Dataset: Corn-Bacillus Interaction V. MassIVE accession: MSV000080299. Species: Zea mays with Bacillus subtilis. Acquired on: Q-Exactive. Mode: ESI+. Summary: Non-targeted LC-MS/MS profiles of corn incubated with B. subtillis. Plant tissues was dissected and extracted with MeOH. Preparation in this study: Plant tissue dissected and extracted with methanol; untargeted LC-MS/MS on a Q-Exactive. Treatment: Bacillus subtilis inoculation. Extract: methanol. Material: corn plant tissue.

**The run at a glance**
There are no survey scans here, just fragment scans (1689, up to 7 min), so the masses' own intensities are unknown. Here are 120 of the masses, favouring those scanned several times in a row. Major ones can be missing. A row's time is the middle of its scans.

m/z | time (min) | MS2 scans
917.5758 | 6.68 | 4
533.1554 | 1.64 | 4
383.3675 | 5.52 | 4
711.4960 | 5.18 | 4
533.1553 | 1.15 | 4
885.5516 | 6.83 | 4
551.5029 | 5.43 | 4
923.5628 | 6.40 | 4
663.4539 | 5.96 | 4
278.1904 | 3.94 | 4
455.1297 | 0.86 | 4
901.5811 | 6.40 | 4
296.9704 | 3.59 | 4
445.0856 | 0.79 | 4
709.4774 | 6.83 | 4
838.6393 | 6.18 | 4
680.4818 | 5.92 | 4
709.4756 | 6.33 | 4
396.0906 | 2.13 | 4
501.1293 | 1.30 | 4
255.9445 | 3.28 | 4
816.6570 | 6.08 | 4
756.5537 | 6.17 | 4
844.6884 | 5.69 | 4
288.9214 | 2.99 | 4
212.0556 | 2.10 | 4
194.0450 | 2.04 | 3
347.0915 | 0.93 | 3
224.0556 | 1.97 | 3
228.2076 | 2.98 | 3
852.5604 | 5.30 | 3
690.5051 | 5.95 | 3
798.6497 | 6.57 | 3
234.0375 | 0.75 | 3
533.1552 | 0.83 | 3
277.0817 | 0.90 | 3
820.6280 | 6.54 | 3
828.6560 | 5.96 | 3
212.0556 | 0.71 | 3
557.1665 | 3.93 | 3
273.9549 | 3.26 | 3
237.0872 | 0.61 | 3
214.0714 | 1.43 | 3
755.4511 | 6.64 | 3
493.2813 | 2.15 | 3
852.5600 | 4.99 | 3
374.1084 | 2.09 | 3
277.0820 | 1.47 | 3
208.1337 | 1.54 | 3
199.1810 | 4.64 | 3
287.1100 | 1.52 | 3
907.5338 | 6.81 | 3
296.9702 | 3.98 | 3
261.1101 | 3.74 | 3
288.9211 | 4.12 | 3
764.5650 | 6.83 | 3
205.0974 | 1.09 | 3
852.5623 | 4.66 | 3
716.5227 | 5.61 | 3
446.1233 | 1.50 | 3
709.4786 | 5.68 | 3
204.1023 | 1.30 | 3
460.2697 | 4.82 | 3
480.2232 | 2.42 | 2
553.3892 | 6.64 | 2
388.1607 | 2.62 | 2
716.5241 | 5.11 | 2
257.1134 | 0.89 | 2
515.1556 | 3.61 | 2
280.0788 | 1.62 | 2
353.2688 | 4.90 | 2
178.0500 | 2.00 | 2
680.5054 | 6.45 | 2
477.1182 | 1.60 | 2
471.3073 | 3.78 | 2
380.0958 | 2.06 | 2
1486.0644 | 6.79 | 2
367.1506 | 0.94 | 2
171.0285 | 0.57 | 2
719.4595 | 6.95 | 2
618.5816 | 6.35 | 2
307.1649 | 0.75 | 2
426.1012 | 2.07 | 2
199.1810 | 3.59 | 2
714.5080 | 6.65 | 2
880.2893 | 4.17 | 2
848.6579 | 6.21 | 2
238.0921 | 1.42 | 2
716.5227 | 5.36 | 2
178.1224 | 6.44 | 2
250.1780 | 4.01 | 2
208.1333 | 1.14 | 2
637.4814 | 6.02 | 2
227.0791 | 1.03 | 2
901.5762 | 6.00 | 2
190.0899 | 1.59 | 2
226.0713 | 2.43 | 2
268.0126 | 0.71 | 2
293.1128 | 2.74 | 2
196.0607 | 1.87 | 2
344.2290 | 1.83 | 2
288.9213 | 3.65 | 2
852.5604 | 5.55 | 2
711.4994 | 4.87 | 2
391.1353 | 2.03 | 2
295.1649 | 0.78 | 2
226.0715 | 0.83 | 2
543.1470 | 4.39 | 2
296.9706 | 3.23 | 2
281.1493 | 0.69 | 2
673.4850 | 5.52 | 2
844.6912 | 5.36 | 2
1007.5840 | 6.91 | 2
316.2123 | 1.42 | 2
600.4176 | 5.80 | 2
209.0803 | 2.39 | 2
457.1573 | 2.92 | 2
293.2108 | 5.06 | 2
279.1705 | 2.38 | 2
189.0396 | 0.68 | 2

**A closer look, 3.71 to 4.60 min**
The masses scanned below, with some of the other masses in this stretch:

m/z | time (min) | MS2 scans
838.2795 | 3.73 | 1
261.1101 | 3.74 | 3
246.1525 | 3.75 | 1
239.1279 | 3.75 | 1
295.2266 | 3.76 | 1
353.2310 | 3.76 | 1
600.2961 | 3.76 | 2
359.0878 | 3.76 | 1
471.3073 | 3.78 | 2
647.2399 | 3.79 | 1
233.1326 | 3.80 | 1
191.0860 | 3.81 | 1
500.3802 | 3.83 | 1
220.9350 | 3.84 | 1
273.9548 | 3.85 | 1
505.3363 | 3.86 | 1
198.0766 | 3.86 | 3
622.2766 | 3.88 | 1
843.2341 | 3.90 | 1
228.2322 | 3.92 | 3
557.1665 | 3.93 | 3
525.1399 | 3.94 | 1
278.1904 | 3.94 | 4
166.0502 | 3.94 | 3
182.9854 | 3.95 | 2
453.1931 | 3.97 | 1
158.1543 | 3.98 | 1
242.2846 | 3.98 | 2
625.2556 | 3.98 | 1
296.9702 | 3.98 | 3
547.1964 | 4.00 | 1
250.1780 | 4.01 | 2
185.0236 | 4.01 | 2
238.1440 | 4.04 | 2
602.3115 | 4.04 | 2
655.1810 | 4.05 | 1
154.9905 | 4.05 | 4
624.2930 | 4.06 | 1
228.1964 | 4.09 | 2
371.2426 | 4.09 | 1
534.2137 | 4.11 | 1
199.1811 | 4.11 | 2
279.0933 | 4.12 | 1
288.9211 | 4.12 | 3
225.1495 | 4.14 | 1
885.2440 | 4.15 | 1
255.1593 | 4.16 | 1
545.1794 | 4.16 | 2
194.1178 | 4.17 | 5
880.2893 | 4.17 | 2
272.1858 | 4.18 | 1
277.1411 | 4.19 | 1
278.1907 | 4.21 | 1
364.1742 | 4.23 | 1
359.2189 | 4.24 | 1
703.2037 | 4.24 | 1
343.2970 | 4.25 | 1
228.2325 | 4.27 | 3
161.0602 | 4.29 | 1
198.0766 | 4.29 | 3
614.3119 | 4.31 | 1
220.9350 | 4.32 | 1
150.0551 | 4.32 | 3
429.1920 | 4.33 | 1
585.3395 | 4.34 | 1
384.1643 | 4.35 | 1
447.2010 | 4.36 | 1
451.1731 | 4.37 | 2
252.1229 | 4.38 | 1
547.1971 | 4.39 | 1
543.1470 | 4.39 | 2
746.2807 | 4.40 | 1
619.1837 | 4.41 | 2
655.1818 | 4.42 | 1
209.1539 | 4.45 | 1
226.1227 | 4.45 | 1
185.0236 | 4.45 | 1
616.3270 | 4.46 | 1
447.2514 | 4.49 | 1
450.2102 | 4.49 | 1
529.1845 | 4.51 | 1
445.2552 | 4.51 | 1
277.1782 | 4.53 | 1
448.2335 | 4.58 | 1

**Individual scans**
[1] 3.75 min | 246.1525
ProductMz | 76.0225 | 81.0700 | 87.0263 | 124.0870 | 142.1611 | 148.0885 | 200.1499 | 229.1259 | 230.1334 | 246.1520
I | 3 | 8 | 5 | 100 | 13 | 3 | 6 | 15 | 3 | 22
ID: Precursor loses NH3 to 229.1259. Low-mass fragments fit 81.0700 C6H9+.

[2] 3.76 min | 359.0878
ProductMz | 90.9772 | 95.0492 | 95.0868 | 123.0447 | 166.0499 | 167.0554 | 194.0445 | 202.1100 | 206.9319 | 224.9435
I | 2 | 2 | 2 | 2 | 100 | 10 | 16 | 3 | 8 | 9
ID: Tentative formulas, best first: C17H15N2O7+ 0.63; C12H20N2NaO7S+ 0.11. Top candidate: [M+H]+ of C17H14N2O7. Assuming C17H15N2O7+: assigned product ions: 194.0445 C9H8NO4+, 166.0499 C8H8NO3+.

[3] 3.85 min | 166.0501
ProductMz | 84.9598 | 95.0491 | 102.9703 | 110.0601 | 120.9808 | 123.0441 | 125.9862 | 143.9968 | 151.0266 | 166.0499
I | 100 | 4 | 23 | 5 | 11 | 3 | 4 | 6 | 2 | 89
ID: Likely calcium adduct ion: CaC2H12N3O3+. (p = 0.59)

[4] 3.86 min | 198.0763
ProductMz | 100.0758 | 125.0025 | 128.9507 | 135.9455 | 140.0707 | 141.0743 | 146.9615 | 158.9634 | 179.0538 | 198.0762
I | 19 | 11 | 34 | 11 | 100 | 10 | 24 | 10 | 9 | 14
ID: Best ion formula, uncertain: C9H12NO4+. This spectrum alone may not be enough to confirm it. (p = 0.75).
Peak assignments:
- 100.0758 C5H10NO+ loss of C4H2O3
- 140.0707 C7H10NO2+ loss of C2H2O2
- 198.0762 C9H12NO4+ precursor
Possible structures for C9H11NO4 [M+H]+ (probability):
- 11% 2-hydroxy-N-(2-hydroxy-4-methoxyphenyl)acetamide, COc1ccc(NC(=O)CO)c(O)c1
- 89% not listed

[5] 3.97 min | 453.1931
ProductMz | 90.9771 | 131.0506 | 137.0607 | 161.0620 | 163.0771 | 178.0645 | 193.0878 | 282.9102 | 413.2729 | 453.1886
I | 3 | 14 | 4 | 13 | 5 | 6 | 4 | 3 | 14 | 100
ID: Low-mass fragments fit 137.0607 C8H9O2+.

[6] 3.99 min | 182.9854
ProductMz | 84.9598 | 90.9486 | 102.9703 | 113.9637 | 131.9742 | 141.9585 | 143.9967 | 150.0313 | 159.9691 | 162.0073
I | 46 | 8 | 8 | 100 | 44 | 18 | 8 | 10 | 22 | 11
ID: Likely inorganic or metal-containing ion. (p = 0.80)

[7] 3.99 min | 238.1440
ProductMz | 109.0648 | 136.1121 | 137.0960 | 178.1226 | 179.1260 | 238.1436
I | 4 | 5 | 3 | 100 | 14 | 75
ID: Likely formula C13H19NO3 ([M+H]+, ion C13H20NO3+). (p = 0.77).
Peak assignments:
- 109.0648 C7H9O+
- 136.1121 C9H14N+
- 178.1226 C11H16NO+ loss of C2H4O2
- 238.1436 C13H20NO3+ precursor

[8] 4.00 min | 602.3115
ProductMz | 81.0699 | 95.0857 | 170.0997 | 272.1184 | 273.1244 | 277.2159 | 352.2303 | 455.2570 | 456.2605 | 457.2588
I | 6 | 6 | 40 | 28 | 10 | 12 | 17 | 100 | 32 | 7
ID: Low-mass fragments fit 95.0857 C7H11+, 81.0699 C6H9+.

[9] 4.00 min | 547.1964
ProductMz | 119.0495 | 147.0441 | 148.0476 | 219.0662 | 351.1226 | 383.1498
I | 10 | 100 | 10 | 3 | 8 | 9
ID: Likely formula C31H30O9 ([M+H]+, ion C31H31O9+). (p = 0.72).
Peak assignments:
- 119.0495 C8H7O+
- 147.0441 C9H7O2+
- 351.1226 C21H19O5+
- 383.1498 C22H23O6+

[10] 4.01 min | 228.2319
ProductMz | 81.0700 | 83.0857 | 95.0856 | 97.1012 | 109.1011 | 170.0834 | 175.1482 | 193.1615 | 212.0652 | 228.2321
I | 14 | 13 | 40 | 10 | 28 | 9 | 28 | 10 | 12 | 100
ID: Best ion formula, uncertain: C14H30NO+. (p = 0.66).
Peak assignments:
- 81.0700 C6H9+
- 83.0857 C6H11+
- 95.0856 C7H11+
- 97.1012 C7H13+
- 109.1011 C8H13+
- 228.2321 C14H30NO+ precursor

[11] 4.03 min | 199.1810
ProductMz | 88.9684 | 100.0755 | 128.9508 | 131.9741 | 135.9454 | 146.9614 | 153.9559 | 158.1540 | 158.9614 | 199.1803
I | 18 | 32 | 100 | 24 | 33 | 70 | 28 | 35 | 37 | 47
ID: Composition C11H23N2O+; not identified further. This ion alone may not settle the call. Some main peaks are unassigned, so the spectrum may be mixed.

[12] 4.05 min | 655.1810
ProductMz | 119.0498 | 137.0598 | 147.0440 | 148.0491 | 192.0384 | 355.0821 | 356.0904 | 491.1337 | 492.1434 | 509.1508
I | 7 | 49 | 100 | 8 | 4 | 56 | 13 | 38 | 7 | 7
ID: Likely formula C36H30O12 ([M+H]+, ion C36H31O12+). (p = 0.70).
Peak assignments:
- 119.0498 C8H7O+
- 137.0598 C8H9O2+
- 147.0440 C9H7O2+
- 355.0821 C19H15O7+
- 356.0904 C19H16O7+•
- 491.1337 C27H23O9+

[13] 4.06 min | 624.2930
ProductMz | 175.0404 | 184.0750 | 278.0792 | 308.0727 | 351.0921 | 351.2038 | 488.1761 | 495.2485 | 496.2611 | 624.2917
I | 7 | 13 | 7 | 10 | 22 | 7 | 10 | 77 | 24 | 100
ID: Best ion formula, uncertain: C28H47N3NaO9S+. (p = 0.82). Class: Carboxylic acids and derivatives. A better scan would help confirm this.
Peak assignments:
- 175.0404 C5H12NaO3S+
- 624.2917 C28H47N3NaO9S+ precursor

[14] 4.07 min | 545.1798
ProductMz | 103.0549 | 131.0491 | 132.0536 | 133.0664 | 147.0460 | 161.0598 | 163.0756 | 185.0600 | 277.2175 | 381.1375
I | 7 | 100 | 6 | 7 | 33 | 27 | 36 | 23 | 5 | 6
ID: Best ion formula, uncertain: C29H30NaO9+. A better scan would help confirm this. (p = 0.72).
Peak assignments:
- 103.0549 C8H7+
- 131.0491 C9H7O+
- 161.0598 C10H9O2+
- 163.0756 C10H11O2+
- 185.0600 C12H9O2+

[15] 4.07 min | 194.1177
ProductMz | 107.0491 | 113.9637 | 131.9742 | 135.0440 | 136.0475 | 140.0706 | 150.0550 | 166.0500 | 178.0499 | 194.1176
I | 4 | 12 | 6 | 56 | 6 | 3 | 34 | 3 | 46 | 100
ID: Best ion formula, uncertain: C11H16NO2+. Possibly formed in the source. (p = 0.79).
Peak assignments:
- 107.0491 C7H7O+ loss of C4H9NO
- 135.0440 C8H7O2+ loss of C3H9N
- 140.0706 C7H10NO2+ loss of C4H6
- 150.0550 C8H8NO2+ loss of C3H8
- 194.1176 C11H16NO2+ precursor

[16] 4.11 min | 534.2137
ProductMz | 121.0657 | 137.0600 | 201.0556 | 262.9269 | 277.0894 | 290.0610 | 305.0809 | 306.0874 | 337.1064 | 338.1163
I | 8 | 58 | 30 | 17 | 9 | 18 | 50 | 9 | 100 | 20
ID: Likely formula C30H31NO8 ([M+H]+, ion C30H32NO8+). (p = 0.87). Class: 2-arylbenzofuran flavonoids.
Peak assignments:
- 121.0657 C8H9O+
- 137.0600 C8H9O2+
- 201.0556 C12H9O3+
- 305.0809 C19H13O4+
- 337.1064 C20H17O5+
- 338.1163 C23H16NO2+
Possible structures for C30H31NO8 [M+H]+ (probability):
- 14% COc1cc(C2Oc3c(OC)cc(C=CC(=O)NCCc4ccc(O)cc4)cc3C2COC(C)=O)ccc1O (in silico)
- 86% not listed

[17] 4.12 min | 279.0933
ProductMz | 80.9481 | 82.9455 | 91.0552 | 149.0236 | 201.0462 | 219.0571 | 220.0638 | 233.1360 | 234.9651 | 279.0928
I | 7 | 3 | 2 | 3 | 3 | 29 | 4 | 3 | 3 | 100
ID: Best ion formula, uncertain: C18H16OP+.

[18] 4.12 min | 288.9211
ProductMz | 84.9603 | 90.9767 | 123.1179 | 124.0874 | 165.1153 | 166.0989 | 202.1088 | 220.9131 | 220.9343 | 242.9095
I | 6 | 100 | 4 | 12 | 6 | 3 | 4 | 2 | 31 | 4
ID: Likely inorganic or metal-containing ion. (p = 0.80)

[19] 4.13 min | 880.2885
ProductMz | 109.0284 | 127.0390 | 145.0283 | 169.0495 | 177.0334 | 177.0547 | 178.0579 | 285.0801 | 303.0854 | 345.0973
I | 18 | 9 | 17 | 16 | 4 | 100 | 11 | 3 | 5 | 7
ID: Tentatively COc1cc(C=CC(=O)OCC2OC(COC(C)=O)(OC3OC(COC(C)=O)C(O)C(OC(C)=O)C3OC(C)=O)C(OC(=O)C=Cc3ccc(O)c(OC)c3)C2O)ccc1O or a related isomer (C40H46O21, [M+NH4]+). (p = 0.53).
Peak assignments:
- 109.0284 C6H5O2+
- 127.0390 C6H7O3+
- 145.0283 C9H5O2+
- 169.0495 C8H9O4+
- 177.0547 C10H9O3+
- 303.0854 C16H15O6+
- 345.0973 C18H17O7+

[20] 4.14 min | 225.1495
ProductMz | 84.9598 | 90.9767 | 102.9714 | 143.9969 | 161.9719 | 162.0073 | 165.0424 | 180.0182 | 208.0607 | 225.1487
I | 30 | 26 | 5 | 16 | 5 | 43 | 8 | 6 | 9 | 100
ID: Best ion formula, uncertain: C13H21O3+. A better scan would help confirm this. Some main peaks are unassigned, so the spectrum may be mixed.

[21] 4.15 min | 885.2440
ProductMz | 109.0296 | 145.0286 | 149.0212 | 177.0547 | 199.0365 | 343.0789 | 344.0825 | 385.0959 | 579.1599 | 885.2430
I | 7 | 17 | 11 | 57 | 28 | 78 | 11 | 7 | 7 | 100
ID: Appears at about the same time as scan 19, and the two masses fit one molecule, C40H46O21, as [M+NH4]+ there and [M+Na]+ here. Tentatively COc1cc(C=CC(=O)OCC2OC(COC(C)=O)(OC3OC(COC(C)=O)C(O)C(OC(C)=O)C3OC(C)=O)C(OC(=O)C=Cc3ccc(O)c(OC)c3)C2O)ccc1O or a related isomer (C40H46O21, [M+Na]+). (p = 0.53). Class: Carboxylic acids and derivatives.
Peak assignments:
- 145.0286 C9H5O2+
- 149.0212 C6H6NaO3+
- 177.0547 C10H9O3+
- 199.0365 C10H8NaO3+
- 343.0789 C16H16NaO7+
- 885.2430 C40H46NaO21+ precursor

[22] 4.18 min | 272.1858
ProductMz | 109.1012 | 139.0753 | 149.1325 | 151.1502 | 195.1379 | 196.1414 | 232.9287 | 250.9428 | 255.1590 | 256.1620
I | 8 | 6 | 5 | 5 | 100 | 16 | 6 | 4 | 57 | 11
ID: Likely formula C14H22O4 ([M+NH4]+, ion C14H26NO4+). A better scan would help confirm this. (p = 0.90).
Peak assignments:
- 109.1012 C8H13+
- 139.0753 C8H11O2+
- 149.1325 C11H17+
- 195.1379 C12H19O2+ loss of C2H7NO2
- 255.1590 C14H23O4+ loss of NH3

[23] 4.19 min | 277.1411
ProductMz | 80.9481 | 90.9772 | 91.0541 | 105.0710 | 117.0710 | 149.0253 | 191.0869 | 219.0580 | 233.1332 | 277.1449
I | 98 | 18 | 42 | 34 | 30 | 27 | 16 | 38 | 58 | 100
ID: Appears at about the same time as scan 22, and the two masses fit one molecule, C14H22O4, as [M+NH4]+ there and [M+Na]+ here. Without that clue: Low-mass fragments fit 105.0710 C8H9+, 91.0541 C7H7+. Often a marker: 91.0541 (benzyl or tropylium); isomers are possible.

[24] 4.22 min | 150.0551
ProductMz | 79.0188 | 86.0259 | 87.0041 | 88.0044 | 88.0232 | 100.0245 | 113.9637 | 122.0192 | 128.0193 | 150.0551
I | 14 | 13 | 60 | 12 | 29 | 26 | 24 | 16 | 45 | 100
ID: Best ion formula, uncertain: C8H8NO2+. This spectrum alone may not be enough to confirm it. Some main peaks are unassigned, so the spectrum may be mixed.

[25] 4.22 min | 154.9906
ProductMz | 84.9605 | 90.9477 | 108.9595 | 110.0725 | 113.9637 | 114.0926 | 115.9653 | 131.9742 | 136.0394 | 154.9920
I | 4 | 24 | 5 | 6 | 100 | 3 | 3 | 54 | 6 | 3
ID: Likely inorganic or metal-containing ion. (p = 0.80)

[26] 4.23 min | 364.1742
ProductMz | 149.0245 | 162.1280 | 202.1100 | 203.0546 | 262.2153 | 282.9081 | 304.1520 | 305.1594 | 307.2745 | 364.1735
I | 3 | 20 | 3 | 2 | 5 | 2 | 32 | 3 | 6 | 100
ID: Best ion formula, uncertain: C17H27NNaO6+. (p = 0.71).
Peak assignments:
- 149.0245 C8H5O3+
- 162.1280 C11H16N+
- 203.0546 C8H11O6+
- 304.1520 C15H23NNaO4+ loss of C2H4O2
- 364.1735 C17H27NNaO6+ precursor

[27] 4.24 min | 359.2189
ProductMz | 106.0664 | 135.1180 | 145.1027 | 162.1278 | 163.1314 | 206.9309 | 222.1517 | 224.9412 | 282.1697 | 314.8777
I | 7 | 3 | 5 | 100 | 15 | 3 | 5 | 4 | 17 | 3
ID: Best ion formula, uncertain: C17H31N2O6+. This ion alone may not settle the call. (p = 0.65).
Peak assignments:
- 162.1278 C11H16N+
- 282.1697 C15H24NO4+ loss of C2H7NO2

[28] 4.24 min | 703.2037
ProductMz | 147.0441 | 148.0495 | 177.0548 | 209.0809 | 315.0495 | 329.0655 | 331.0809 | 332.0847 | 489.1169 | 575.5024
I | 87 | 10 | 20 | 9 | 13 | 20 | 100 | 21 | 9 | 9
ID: Best ion formula, uncertain: C37H35O14+. (p = 0.51).
Peak assignments:
- 147.0441 C9H7O2+
- 177.0548 C10H9O3+
- 209.0809 C11H13O4+
- 315.0495 C16H11O7+
- 329.0655 C17H13O7+
- 331.0809 C17H15O7+
- 489.1169 C27H21O9+

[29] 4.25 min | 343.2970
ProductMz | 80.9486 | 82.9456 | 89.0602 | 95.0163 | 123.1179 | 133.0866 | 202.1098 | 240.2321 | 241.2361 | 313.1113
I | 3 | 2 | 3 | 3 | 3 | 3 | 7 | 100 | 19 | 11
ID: Best ion formula, uncertain: C19H39N2O3+. (p = 0.86). Class: Carboxylic acids and derivatives.
Peak assignments:
- 240.2321 C15H30NO+

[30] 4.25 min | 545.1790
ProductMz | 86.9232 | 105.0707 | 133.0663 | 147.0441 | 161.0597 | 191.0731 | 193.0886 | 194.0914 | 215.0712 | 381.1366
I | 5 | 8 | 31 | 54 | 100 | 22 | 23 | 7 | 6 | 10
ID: Likely formula C29H30O9 ([M+Na]+, ion C29H30NaO9+). (p = 0.78).
Peak assignments:
- 105.0707 C8H9+
- 147.0441 C9H7O2+
- 161.0597 C10H9O2+
- 215.0712 C13H11O3+

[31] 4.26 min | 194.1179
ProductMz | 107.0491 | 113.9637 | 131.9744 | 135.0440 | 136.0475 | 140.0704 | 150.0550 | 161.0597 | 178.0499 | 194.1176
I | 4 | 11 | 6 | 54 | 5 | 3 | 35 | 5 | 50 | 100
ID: Likely formula C11H15NO2 ([M+H]+, ion C11H16NO2+). (p = 0.73).
Peak assignments:
- 107.0491 C7H7O+ loss of C4H9NO
- 135.0440 C8H7O2+ loss of C3H9N
- 140.0704 C7H10NO2+ loss of C4H6
- 150.0550 C8H8NO2+ loss of C3H8
- 194.1176 C11H16NO2+ precursor

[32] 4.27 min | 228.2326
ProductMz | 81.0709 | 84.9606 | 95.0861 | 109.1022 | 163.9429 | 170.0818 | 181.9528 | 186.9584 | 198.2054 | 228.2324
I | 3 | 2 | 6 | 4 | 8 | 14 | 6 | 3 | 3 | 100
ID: Best ion formula, uncertain: C14H30NO+.

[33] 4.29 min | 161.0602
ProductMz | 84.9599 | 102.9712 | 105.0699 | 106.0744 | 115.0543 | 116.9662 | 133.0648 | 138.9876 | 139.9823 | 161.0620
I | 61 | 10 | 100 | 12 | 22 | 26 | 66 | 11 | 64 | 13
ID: Composition C10H9O2+; not identified further.

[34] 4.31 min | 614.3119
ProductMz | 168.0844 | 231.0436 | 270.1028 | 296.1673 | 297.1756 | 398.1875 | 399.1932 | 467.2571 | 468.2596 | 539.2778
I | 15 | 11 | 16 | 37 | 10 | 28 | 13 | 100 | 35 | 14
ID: Likely formula C29H47N3O9S ([M+H]+, ion C29H48N3O9S+). (p = 0.75). Class: Carboxylic acids and derivatives. This ion alone may not settle the call.
Peak assignments:
- 168.0844 C9H14NS+
- 270.1028 C18H12N3+
- 296.1673 C16H26NO2S+
- 297.1756 C16H27NO2S+•
- 398.1875 C19H30N2O5S+•
- 539.2778 C27H43N2O7S+ loss of C2H5NO2

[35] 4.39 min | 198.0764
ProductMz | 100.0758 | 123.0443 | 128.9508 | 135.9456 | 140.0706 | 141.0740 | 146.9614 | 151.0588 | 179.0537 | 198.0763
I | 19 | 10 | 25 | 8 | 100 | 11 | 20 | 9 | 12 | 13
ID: Best ion formula, uncertain: C9H12NO4+. (p = 0.60).
Peak assignments:
- 100.0758 C5H10NO+ loss of C4H2O3
- 123.0443 C7H7O2+ loss of C2H5NO2
- 140.0706 C7H10NO2+ loss of C2H2O2
- 198.0763 C9H12NO4+ precursor

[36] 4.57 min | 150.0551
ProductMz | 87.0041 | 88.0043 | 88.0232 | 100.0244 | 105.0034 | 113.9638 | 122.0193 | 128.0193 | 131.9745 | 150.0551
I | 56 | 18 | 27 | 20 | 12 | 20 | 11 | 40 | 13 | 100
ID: Best ion formula, uncertain: C8H8NO2+. Possibly formed in the source. Some main peaks are unassigned, so the spectrum may be mixed.

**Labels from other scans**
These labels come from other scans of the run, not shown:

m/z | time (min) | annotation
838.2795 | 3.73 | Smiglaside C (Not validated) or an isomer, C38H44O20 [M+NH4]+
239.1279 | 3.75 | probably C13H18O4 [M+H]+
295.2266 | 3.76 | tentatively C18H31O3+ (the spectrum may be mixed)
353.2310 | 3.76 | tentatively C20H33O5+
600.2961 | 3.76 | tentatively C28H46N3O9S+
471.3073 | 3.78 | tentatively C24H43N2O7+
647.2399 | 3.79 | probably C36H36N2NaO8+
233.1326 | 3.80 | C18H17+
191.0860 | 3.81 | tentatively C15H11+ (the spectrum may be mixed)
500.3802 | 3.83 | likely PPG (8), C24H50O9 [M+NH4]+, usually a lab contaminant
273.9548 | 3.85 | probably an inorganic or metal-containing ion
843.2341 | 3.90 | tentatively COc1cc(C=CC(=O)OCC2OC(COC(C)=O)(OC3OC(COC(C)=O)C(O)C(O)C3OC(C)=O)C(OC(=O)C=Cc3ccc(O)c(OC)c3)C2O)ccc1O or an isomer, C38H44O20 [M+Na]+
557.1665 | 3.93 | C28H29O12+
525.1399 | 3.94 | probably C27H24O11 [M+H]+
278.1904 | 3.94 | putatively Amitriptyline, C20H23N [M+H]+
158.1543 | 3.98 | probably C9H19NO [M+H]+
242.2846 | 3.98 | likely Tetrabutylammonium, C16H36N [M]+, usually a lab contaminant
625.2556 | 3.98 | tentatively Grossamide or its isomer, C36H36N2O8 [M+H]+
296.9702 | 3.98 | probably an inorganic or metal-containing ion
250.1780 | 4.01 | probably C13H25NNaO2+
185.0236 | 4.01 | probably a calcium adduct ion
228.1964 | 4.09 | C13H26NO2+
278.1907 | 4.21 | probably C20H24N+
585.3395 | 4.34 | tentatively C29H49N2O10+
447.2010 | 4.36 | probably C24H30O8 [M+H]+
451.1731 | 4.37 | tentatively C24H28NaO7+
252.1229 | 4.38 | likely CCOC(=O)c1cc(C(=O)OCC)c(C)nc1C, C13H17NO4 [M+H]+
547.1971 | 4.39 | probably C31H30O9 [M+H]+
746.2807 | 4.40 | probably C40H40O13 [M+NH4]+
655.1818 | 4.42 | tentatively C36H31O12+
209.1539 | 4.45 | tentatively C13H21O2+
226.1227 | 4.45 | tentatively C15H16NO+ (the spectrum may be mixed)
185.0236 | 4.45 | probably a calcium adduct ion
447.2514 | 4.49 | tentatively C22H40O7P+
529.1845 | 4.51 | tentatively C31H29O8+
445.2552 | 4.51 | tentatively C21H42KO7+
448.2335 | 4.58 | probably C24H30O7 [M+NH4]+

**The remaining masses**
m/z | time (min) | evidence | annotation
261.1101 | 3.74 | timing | probably [M+Na]+ of the molecule that gives 239.1279 (C13H18O4)
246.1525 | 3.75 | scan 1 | unknown
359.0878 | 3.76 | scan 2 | unknown
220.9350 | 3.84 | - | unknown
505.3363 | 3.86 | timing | probably [M+Na]+ of the molecule that gives 500.3802 (likely PPG (8)), usually a lab contaminant
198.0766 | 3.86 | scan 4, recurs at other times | tentatively C9H12NO4+ (perhaps background, or a peak's tail)
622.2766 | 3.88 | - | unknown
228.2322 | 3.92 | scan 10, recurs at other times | tentatively C14H30NO+ (perhaps background, or a peak's tail)
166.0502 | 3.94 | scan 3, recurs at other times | probably a calcium adduct ion (perhaps background, or a peak's tail)
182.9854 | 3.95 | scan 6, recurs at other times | probably an inorganic or metal-containing ion (perhaps background, or a peak's tail)
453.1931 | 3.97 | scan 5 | unknown
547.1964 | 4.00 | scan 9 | probably C31H30O9 [M+H]+
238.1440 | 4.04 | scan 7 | probably C13H19NO3 [M+H]+
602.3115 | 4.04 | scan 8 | unknown
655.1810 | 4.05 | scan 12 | probably C36H30O12 [M+H]+
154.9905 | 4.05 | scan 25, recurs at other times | probably an inorganic or metal-containing ion (perhaps background, or a peak's tail)
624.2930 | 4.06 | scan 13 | tentatively C28H47N3NaO9S+
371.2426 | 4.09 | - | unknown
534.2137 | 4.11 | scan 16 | probably C30H31NO8 [M+H]+
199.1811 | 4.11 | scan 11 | probably C11H23N2O+ (the spectrum may be mixed)
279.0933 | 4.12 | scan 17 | tentatively C18H16OP+
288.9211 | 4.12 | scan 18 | probably an inorganic or metal-containing ion
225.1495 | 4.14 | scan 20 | tentatively C13H21O3+ (the spectrum may be mixed)
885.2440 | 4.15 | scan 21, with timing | probably [M+Na]+ of the molecule that gives 880.2893 (C40H46O21)
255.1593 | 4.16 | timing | probably [M+H]+ of the molecule that gives 272.1858 (C14H22O4)
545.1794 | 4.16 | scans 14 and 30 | probably C29H30O9 [M+Na]+
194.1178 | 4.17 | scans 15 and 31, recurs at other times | probably C11H15NO2 [M+H]+ (perhaps background, or a peak's tail)
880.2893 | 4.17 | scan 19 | tentatively COc1cc(C=CC(=O)OCC2OC(COC(C)=O)(OC3OC(COC(C)=O)C(O)C(OC(C)=O)C3OC(C)=O)C(OC(=O)C=Cc3ccc(O)c(OC)c3)C2O)ccc1O or an isomer, C40H46O21 [M+NH4]+
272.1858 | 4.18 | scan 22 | probably C14H22O4 [M+NH4]+
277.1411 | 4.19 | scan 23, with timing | probably [M+Na]+ of the molecule that gives 272.1858 (C14H22O4)
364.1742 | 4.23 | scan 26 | tentatively C17H27NNaO6+
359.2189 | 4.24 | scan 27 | tentatively C17H31N2O6+
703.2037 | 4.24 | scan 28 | tentatively C37H35O14+
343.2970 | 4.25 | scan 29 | tentatively C19H39N2O3+
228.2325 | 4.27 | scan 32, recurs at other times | tentatively C14H30NO+ (perhaps background, or a peak's tail)
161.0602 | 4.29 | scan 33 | probably C10H9O2+
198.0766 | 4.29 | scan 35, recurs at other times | tentatively C9H12NO4+ (perhaps background, or a peak's tail)
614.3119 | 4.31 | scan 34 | probably C29H47N3O9S [M+H]+
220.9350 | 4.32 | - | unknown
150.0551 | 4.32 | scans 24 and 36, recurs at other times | tentatively C8H8NO2+ (the spectrum may be mixed) (perhaps background, or a peak's tail)
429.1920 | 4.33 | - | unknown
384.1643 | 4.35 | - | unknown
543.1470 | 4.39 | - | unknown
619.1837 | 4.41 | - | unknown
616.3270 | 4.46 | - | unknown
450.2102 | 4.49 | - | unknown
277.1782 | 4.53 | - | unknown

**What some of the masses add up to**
- At 3.75 min, 2 masses probably come from one molecule, C13H18O4: 239.1279 [M+H]+ and 261.1101 [M+Na]+.
- At 3.83 min, 2 masses probably come from one molecule, likely PPG (8) (C24H50O9), usually a lab contaminant: 500.3802 [M+NH4]+ and 505.3363 [M+Na]+.
- At 4.17 min, 2 masses probably come from one molecule, tentatively COc1cc(C=CC(=O)OCC2OC(COC(C)=O)(OC3OC(COC(C)=O)C(O)C(OC(C)=O)C3OC(C)=O)C(OC(=O)C=Cc3ccc(O)c(OC)c3)C2O)ccc1O or an isomer (C40H46O21): 880.2893 [M+NH4]+ and 885.2440 [M+Na]+.
- At 4.18 min, 3 masses probably come from one molecule, C14H22O4: 272.1858 [M+NH4]+, 255.1593 [M+H]+ and 277.1411 [M+Na]+.